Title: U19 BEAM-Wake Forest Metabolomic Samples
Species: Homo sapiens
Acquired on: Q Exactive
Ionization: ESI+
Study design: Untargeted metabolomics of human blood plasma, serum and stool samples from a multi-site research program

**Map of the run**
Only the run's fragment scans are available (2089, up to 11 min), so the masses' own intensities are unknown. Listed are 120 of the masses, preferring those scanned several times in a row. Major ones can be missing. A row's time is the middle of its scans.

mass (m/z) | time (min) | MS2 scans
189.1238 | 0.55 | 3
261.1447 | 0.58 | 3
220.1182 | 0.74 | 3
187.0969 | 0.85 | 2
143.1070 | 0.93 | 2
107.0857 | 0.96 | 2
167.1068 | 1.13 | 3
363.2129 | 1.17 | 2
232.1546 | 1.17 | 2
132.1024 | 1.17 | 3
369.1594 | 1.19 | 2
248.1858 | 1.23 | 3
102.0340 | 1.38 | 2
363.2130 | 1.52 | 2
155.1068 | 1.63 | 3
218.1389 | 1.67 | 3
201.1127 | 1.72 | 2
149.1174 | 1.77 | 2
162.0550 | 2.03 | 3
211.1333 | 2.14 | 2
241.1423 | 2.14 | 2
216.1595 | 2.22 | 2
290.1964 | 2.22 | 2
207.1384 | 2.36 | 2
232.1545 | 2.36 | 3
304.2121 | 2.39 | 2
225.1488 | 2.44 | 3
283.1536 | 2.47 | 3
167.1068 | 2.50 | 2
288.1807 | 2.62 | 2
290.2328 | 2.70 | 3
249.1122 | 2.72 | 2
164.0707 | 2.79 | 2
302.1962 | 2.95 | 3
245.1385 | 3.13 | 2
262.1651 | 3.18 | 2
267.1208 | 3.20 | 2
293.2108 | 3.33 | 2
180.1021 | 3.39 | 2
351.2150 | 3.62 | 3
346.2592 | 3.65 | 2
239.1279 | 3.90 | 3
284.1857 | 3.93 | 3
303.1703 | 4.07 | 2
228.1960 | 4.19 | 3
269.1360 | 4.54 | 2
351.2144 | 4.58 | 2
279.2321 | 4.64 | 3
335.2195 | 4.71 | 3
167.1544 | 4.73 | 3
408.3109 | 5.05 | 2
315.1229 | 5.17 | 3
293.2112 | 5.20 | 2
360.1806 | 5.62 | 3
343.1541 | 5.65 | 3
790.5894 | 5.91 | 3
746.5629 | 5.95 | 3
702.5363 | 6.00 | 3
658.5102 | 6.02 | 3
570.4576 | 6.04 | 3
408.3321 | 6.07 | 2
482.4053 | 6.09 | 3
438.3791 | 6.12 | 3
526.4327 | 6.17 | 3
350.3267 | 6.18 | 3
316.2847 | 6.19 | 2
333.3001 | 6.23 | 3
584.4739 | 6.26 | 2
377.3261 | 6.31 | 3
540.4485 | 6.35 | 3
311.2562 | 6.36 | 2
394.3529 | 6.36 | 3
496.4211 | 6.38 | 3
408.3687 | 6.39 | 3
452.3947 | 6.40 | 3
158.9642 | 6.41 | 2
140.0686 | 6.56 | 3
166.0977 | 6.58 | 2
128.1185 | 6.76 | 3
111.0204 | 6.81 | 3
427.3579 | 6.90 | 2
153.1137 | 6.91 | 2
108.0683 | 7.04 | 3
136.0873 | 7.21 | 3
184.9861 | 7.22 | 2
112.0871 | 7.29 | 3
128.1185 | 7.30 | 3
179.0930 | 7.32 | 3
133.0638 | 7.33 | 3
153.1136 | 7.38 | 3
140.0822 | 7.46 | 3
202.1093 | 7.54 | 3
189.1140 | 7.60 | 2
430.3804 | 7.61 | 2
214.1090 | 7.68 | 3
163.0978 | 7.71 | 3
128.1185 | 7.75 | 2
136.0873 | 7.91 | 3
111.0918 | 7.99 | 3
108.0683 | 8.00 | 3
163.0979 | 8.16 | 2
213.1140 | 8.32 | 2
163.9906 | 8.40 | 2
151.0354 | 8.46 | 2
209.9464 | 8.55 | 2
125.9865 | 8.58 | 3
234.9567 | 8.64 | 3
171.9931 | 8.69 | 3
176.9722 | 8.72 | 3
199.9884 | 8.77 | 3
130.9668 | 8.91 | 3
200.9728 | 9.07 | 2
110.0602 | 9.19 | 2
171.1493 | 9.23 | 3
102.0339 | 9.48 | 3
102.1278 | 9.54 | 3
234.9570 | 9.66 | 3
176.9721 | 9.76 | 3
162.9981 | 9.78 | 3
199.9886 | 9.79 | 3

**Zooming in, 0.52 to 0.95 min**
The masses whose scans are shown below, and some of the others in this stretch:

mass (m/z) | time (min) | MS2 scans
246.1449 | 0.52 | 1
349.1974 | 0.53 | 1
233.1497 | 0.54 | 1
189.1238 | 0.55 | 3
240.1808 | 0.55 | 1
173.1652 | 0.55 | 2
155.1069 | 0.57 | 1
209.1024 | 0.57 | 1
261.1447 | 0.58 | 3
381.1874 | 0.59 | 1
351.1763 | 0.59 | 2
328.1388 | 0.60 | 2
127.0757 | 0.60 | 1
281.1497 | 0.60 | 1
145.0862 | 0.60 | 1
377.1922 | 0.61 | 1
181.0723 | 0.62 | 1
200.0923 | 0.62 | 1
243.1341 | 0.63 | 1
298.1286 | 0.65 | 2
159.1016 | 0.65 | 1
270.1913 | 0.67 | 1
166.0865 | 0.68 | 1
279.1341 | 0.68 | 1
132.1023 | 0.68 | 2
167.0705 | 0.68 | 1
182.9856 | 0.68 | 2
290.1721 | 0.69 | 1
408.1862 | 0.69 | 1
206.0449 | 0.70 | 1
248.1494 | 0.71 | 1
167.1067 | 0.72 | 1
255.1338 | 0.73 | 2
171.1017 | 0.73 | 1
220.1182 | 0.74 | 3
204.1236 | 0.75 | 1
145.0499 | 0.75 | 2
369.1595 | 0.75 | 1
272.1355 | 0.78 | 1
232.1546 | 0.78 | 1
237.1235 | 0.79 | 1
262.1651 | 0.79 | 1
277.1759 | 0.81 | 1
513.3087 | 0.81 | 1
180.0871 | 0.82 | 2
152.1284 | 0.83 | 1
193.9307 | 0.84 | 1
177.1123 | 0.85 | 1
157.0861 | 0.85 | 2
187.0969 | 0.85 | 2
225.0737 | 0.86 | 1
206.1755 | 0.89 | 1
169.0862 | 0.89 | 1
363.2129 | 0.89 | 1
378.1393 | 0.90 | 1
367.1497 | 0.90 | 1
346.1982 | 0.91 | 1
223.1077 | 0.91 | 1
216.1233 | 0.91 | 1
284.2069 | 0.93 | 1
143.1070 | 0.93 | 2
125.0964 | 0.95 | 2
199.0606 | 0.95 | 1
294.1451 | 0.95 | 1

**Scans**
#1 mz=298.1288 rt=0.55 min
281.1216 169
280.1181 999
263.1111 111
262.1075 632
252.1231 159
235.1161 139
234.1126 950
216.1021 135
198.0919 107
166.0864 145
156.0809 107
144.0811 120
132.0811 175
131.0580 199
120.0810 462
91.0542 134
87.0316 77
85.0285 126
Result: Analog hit: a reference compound | O=CC(NC(Cc1ccccc1)C(=O)O)C(O)C(O)C(O)CO | [M+H]+ | delta -30.0106 | -CH2O. Likely C14H19NO6, observed as [M+H]+. The link is tentative.

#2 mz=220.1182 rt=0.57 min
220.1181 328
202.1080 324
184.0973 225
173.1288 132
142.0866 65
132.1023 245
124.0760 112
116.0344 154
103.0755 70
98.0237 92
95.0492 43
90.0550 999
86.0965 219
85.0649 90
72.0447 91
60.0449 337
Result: [M+H]+ of C9H17NO5. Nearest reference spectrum pantothenic acid, CC(C)(CO)C(O)C(=O)NCCC(=O)O; the fit is partial, so an isomer is as likely. (Organic oxygen compounds > Organooxygen compounds)

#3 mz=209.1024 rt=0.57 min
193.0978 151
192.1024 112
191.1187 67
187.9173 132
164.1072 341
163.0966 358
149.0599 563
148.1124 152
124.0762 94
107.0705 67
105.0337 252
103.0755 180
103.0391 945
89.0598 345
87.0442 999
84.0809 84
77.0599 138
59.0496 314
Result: The ion is C8H17O6+. Estimated probability 0.97.

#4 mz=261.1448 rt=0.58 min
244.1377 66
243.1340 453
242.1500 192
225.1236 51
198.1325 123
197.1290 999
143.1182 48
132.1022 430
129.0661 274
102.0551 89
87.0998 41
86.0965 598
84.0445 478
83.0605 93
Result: The ion is C11H21N2O5+. Estimated probability 1.00. Class: Carboxylic acids and derivatives.

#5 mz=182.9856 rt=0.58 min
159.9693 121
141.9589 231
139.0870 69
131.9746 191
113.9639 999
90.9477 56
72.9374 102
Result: Reads as inorganic or metal-containing ion. Estimated probability 0.80.

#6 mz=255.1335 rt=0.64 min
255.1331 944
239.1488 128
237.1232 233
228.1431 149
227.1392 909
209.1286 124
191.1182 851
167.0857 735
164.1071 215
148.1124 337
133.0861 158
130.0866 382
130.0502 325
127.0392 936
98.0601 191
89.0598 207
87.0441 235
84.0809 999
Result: The ion is C12H19N2O4+. Estimated probability 0.96. Class: Carboxylic acids and derivatives.

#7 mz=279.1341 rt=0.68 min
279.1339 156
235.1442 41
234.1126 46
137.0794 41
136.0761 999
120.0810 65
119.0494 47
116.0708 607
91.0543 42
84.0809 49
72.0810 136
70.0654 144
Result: Putatively tyrosyl-proline (C14H18N2O4, [M+H]+): NC(Cc1ccc(O)cc1)C(=O)N1CCCC1C(=O)O Isomers are not excluded. Class: Organic acids and derivatives / Carboxylic acids and derivatives.

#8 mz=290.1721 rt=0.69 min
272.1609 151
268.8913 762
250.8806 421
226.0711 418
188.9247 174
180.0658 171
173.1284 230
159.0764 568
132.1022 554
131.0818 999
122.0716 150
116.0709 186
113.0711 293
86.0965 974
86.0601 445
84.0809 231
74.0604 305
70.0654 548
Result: Likely formula C12H23N3O5 ([M+H]+, ion C12H24N3O5+). Estimated probability 0.94.

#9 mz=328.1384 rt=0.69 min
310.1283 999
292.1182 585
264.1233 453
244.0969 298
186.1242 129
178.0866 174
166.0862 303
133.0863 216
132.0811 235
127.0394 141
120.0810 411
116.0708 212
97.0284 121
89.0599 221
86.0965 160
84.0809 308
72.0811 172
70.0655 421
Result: Tentative composition C15H22NO7+. Estimated probability 0.62.

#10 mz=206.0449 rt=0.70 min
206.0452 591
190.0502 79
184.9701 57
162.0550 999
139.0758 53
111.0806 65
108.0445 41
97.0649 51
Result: The ion is C10H8NO4+. Estimated probability 0.99.

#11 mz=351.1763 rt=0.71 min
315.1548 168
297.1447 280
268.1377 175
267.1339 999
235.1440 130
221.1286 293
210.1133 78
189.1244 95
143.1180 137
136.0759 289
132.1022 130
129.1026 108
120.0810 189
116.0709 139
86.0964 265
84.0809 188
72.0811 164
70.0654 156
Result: Neutral losses: 2 H2O to 315.1548, 3 H2O to 297.1447. Likely formula C14H26N2O8 ([M+H]+, ion C14H27N2O8+). Estimated probability 0.85. Class: Carboxylic acids and derivatives.
Structure candidates for C14H26N2O8 [M+H]+, most likely first: 10% CC(C)CC(NC(=O)CNCC(=O)C(O)C(O)C(O)CO)C(=O)O (in silico); 3% CCC(C)C(NC(=O)CNCC(=O)C(O)C(O)C(O)CO)C(=O)O (in silico); 87% none of these

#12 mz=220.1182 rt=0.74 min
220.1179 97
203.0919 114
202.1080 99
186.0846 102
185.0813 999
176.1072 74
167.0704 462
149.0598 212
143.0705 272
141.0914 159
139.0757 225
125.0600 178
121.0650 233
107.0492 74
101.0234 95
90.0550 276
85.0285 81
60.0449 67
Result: The ion is C9H18NO5+. Estimated probability 1.00.

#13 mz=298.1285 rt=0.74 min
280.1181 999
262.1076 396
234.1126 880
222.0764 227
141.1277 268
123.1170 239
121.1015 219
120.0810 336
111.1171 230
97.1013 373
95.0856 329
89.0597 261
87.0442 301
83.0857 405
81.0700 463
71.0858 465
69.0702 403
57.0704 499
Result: Likely formula C14H19NO6 ([M+H]+, ion C14H20NO6+). Estimated probability 0.91.
Structure candidates for C14H19NO6 [M+H]+, most likely first: 9% O=C(O)C(Cc1ccccc1)NCC1(O)OCC(O)C1O; 8% O=C(O)C(Cc1ccccc1)NCC(=O)C(O)C(O)CO; 83% none of these

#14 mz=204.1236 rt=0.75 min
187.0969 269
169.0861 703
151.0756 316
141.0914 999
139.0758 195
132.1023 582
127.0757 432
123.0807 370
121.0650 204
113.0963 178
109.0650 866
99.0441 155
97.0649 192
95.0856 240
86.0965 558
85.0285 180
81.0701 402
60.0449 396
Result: The ion is C9H18NO4+. Estimated probability 1.00.

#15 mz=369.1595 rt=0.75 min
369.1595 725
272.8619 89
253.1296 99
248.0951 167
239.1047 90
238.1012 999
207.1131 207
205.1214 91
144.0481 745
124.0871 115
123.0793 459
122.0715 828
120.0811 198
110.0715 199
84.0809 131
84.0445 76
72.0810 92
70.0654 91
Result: Fragments with one fitting formula: 124.0871 C6H10N3+, 122.0715 C6H8N3+, 120.0811 C8H10N+, 110.0715 C5H8N3+, 84.0809 C5H10N+. Candidate ion formulas, none certain: C16H25N4O4S+ 0.33. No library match.

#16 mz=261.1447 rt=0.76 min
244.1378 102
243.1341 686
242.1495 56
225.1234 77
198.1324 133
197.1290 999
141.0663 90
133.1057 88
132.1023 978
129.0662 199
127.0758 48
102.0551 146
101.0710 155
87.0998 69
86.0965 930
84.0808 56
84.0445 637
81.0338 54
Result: Likely formula C11H20N2O5 ([M+H]+, ion C11H21N2O5+). Estimated probability 0.97. Class: Carboxylic acids and derivatives.
Structure candidates for C11H20N2O5 [M+H]+, most likely first: 43% glutamylisoleucine, CCC(C)C(NC(=O)C(N)CCC(=O)O)C(=O)O; 3% Glu-Leu, CC(C)CC(NC(=O)C(N)CCC(=O)O)C(=O)O; 3% gamma-Glu-Ile, CCC(C)C(NC(=O)CCC(N)C(=O)O)C(=O)O; 51% none of these

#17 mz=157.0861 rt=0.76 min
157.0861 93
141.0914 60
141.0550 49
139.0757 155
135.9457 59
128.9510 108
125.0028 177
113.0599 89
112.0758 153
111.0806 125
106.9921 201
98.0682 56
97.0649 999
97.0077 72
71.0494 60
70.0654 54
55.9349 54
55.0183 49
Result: Neutral losses: H2O to 139.0757, CH2O2 to 111.0806, C2H4O2 to 97.0649. Likely formula C8H12O3 ([M+H]+, ion C8H13O3+). Estimated probability 0.81.

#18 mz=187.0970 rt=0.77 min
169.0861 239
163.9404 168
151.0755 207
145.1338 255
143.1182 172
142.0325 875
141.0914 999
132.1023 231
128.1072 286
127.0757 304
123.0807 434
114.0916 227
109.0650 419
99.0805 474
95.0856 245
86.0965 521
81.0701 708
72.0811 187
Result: Neutral losses: H2O to 169.0861, CH2O2 to 141.0914, C2H4O2 to 127.0757, CH2O2 + H2O to 123.0807. Fragments with one fitting formula: 141.0914 C8H13O2+, 123.0807 C8H11O+, 109.0650 C7H9O+, 99.0805 C6H11O+, 81.0701 C6H9+. Formula: undetermined. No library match.

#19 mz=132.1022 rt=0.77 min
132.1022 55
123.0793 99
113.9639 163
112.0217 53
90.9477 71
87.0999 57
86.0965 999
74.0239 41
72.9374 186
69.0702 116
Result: The ion is C6H14NO2+. Estimated probability 1.00. Class: Carboxylic acids and derivatives. May be an in-source fragment.

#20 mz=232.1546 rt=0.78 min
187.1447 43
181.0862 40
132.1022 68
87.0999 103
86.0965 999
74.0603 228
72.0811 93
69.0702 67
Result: The ion is C11H22NO4+. Estimated probability 1.00. Class: Carboxylic acids and derivatives.

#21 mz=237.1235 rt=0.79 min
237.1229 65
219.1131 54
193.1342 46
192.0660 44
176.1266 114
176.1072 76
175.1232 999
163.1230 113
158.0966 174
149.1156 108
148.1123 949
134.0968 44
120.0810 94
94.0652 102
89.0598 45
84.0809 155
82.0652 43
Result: The ion is C12H17N2O3+. Estimated probability 1.00.
Structure candidates for C12H18N2O4 [M+H-H2O]+, most likely first: 25% pyrraline, NC(CCCCn1c(C=O)ccc1CO)C(=O)O; 75% none of these

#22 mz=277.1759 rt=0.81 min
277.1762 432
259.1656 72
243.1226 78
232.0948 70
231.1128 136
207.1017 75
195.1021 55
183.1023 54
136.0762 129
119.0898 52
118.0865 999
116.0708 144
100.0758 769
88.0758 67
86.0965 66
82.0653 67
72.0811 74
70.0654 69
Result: Likely formula C12H24N2O5 ([M+H]+, ion C12H25N2O5+). Estimated probability 0.94. Class: Carboxylic acids and derivatives.

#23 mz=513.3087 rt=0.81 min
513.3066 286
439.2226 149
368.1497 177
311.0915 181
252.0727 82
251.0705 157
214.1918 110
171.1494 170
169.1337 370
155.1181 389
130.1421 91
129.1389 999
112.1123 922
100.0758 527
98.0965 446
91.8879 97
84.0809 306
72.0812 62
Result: Fragments with one fitting formula: 155.1181 C8H15N2O+, 129.1389 C7H17N2+, 112.1123 C7H14N+, 100.0758 C5H10NO+, 98.0965 C6H12N+. Formula: undetermined. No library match.

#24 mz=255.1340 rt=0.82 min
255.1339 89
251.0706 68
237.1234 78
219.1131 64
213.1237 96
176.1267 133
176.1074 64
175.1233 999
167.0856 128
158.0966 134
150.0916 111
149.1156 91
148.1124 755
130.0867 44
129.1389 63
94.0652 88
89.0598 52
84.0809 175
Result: Tentatively pyrraline, NC(CCCCn1c(C=O)ccc1CO)C(=O)O (C12H18N2O4, [M+H]+). Estimated probability 0.68. Class: Carboxylic acids and derivatives.
Structure candidates for C12H18N2O4 [M+H]+, most likely first: 68% pyrraline, NC(CCCCn1c(C=O)ccc1CO)C(=O)O; 4% NC(CCCCc1cc(CO)[nH]c1C=O)C(=O)O; 28% none of these

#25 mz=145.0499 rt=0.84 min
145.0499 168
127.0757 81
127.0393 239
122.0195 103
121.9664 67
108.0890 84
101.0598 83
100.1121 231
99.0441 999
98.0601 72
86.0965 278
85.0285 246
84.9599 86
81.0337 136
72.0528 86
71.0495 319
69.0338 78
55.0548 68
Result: Neutral losses: H2O to 127.0393, CH2O2 to 99.0441, C2H4O2 to 85.0285, C2H2O3 to 71.0495. Fragments with one fitting formula: 127.0393 C6H7O3+, 99.0441 C5H7O2+, 85.0285 C4H5O2+, 81.0337 C5H5O+, 71.0495 C4H7O+. Formula: undetermined. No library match.

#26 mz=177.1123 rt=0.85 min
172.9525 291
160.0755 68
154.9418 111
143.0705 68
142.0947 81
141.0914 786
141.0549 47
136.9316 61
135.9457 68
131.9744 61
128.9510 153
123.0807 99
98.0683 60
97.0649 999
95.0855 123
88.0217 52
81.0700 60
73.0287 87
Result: Likely formula C8H16O4 ([M+H]+, ion C8H17O4+). Estimated probability 0.92.
Structure candidates for C8H16O4 [M+H]+, most likely first: 18% CC(O)C1(O)CCC(O)OC1C (in silico); 4% 2,3-Dihydropyrenophorolic acid, CC(O)CCC(O)CCC(=O)O; 78% none of these

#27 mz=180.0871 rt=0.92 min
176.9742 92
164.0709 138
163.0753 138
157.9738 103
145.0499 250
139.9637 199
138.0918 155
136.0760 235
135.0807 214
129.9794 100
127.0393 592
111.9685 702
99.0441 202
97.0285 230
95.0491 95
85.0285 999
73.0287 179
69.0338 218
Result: Neutral losses: H2O + NH3 to 145.0499. Likely formula C6H10O5 ([M+NH4]+, ion C6H14NO5+). Estimated probability 0.83.
Structure candidates for C6H10O5 [M+NH4]+, most likely first: 13% 1,6-anhydro-b-glucose, OC1C2COC(O2)C(O)C1O; 5% 3,6-anhydro-galactose, OC1OC2COC(C1O)C2O; 4% 3-Deoxyglucosone, O=CC(=O)CC(O)C(O)CO; 4% 2,5-Anhydro-mannose, O=CC1OC(CO)C(O)C1O; 3% O=CC(O)C(O)C1OC1CO; 71% none of these

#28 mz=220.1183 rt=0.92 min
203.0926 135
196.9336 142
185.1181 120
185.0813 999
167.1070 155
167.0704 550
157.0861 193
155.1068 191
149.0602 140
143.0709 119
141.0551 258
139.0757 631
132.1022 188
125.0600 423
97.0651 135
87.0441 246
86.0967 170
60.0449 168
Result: Neutral losses: NH3 to 203.0926, H2O + NH3 to 185.0813. The ion is C9H18NO5+. This scan alone may not settle the call. Estimated probability 0.98.

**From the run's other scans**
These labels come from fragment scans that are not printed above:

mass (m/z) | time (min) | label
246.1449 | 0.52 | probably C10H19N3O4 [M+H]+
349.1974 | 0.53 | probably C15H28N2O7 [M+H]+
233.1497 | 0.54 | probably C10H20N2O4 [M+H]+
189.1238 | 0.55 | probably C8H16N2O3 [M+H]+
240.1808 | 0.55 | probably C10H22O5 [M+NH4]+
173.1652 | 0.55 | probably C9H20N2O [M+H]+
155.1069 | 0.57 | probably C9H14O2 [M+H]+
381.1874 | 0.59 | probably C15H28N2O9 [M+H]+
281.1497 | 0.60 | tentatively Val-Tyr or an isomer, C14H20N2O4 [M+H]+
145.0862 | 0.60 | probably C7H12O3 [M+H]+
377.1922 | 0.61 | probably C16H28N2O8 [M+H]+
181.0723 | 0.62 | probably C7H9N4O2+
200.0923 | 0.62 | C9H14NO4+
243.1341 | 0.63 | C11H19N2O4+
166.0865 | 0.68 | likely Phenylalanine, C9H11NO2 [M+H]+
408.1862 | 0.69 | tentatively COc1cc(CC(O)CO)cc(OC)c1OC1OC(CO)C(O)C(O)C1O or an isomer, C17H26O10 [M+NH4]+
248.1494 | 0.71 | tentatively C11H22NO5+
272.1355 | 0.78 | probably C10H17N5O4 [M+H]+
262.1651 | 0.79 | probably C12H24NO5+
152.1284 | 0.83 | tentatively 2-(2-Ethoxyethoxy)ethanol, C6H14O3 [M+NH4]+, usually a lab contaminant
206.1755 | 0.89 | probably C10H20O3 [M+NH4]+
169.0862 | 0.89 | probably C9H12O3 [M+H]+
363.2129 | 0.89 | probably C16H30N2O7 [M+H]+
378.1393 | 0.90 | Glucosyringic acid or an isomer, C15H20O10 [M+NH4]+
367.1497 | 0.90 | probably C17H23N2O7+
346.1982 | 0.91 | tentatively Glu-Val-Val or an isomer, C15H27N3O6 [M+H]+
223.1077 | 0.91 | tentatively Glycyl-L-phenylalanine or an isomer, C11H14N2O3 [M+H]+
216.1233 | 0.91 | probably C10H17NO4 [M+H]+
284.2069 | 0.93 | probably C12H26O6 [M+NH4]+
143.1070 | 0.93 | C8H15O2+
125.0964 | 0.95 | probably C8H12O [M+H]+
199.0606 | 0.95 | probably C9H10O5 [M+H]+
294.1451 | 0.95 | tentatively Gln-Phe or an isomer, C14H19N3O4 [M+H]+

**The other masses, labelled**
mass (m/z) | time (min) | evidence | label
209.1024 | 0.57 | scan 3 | C8H17O6+
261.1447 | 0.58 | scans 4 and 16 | probably C11H20N2O5 [M+H]+
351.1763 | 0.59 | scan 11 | probably C14H26N2O8 [M+H]+
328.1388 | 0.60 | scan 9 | tentatively C15H22NO7+
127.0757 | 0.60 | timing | probably [M+H-H2O]+ of the molecule that gives 145.0862 (C7H12O3)
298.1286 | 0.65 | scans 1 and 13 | probably C14H19NO6 [M+H]+
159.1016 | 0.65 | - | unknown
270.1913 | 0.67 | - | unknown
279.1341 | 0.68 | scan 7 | putatively tyrosyl-proline, C14H18N2O4 [M+H]+
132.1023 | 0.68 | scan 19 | C6H14NO2+
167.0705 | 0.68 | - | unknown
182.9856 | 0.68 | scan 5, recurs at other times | probably an inorganic or metal-containing ion (perhaps background, or a peak's tail)
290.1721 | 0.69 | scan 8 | probably C12H23N3O5 [M+H]+
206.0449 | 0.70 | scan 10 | C10H8NO4+
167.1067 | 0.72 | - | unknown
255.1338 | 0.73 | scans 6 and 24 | tentatively pyrraline, C12H18N2O4 [M+H]+
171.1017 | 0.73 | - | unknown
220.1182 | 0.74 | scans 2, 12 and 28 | tentatively pantothenic acid or an isomer, C9H17NO5 [M+H]+
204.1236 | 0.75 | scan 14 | C9H18NO4+
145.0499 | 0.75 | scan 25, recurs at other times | unknown (perhaps background, or a peak's tail)
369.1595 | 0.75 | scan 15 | unknown
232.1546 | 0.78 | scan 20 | C11H22NO4+
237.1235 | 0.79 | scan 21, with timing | probably [M+H-H2O]+ of the molecule that gives 255.1338 (tentatively pyrraline)
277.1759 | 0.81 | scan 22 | probably C12H24N2O5 [M+H]+
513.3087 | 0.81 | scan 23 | unknown
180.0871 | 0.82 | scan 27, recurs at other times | probably C6H10O5 [M+NH4]+ (perhaps background, or a peak's tail)
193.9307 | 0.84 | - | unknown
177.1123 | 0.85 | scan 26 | probably C8H16O4 [M+H]+
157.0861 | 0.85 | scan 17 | probably C8H12O3 [M+H]+
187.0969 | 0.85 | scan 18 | unknown
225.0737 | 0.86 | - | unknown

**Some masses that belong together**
- At 0.60 min, 2 masses probably come from one molecule, C7H12O3: 145.0862 [M+H]+ and 127.0757 [M+H-H2O]+.
- At 0.73 min, 2 masses probably come from one molecule, tentatively pyrraline (C12H18N2O4): 255.1338 [M+H]+ and 237.1235 [M+H-H2O]+.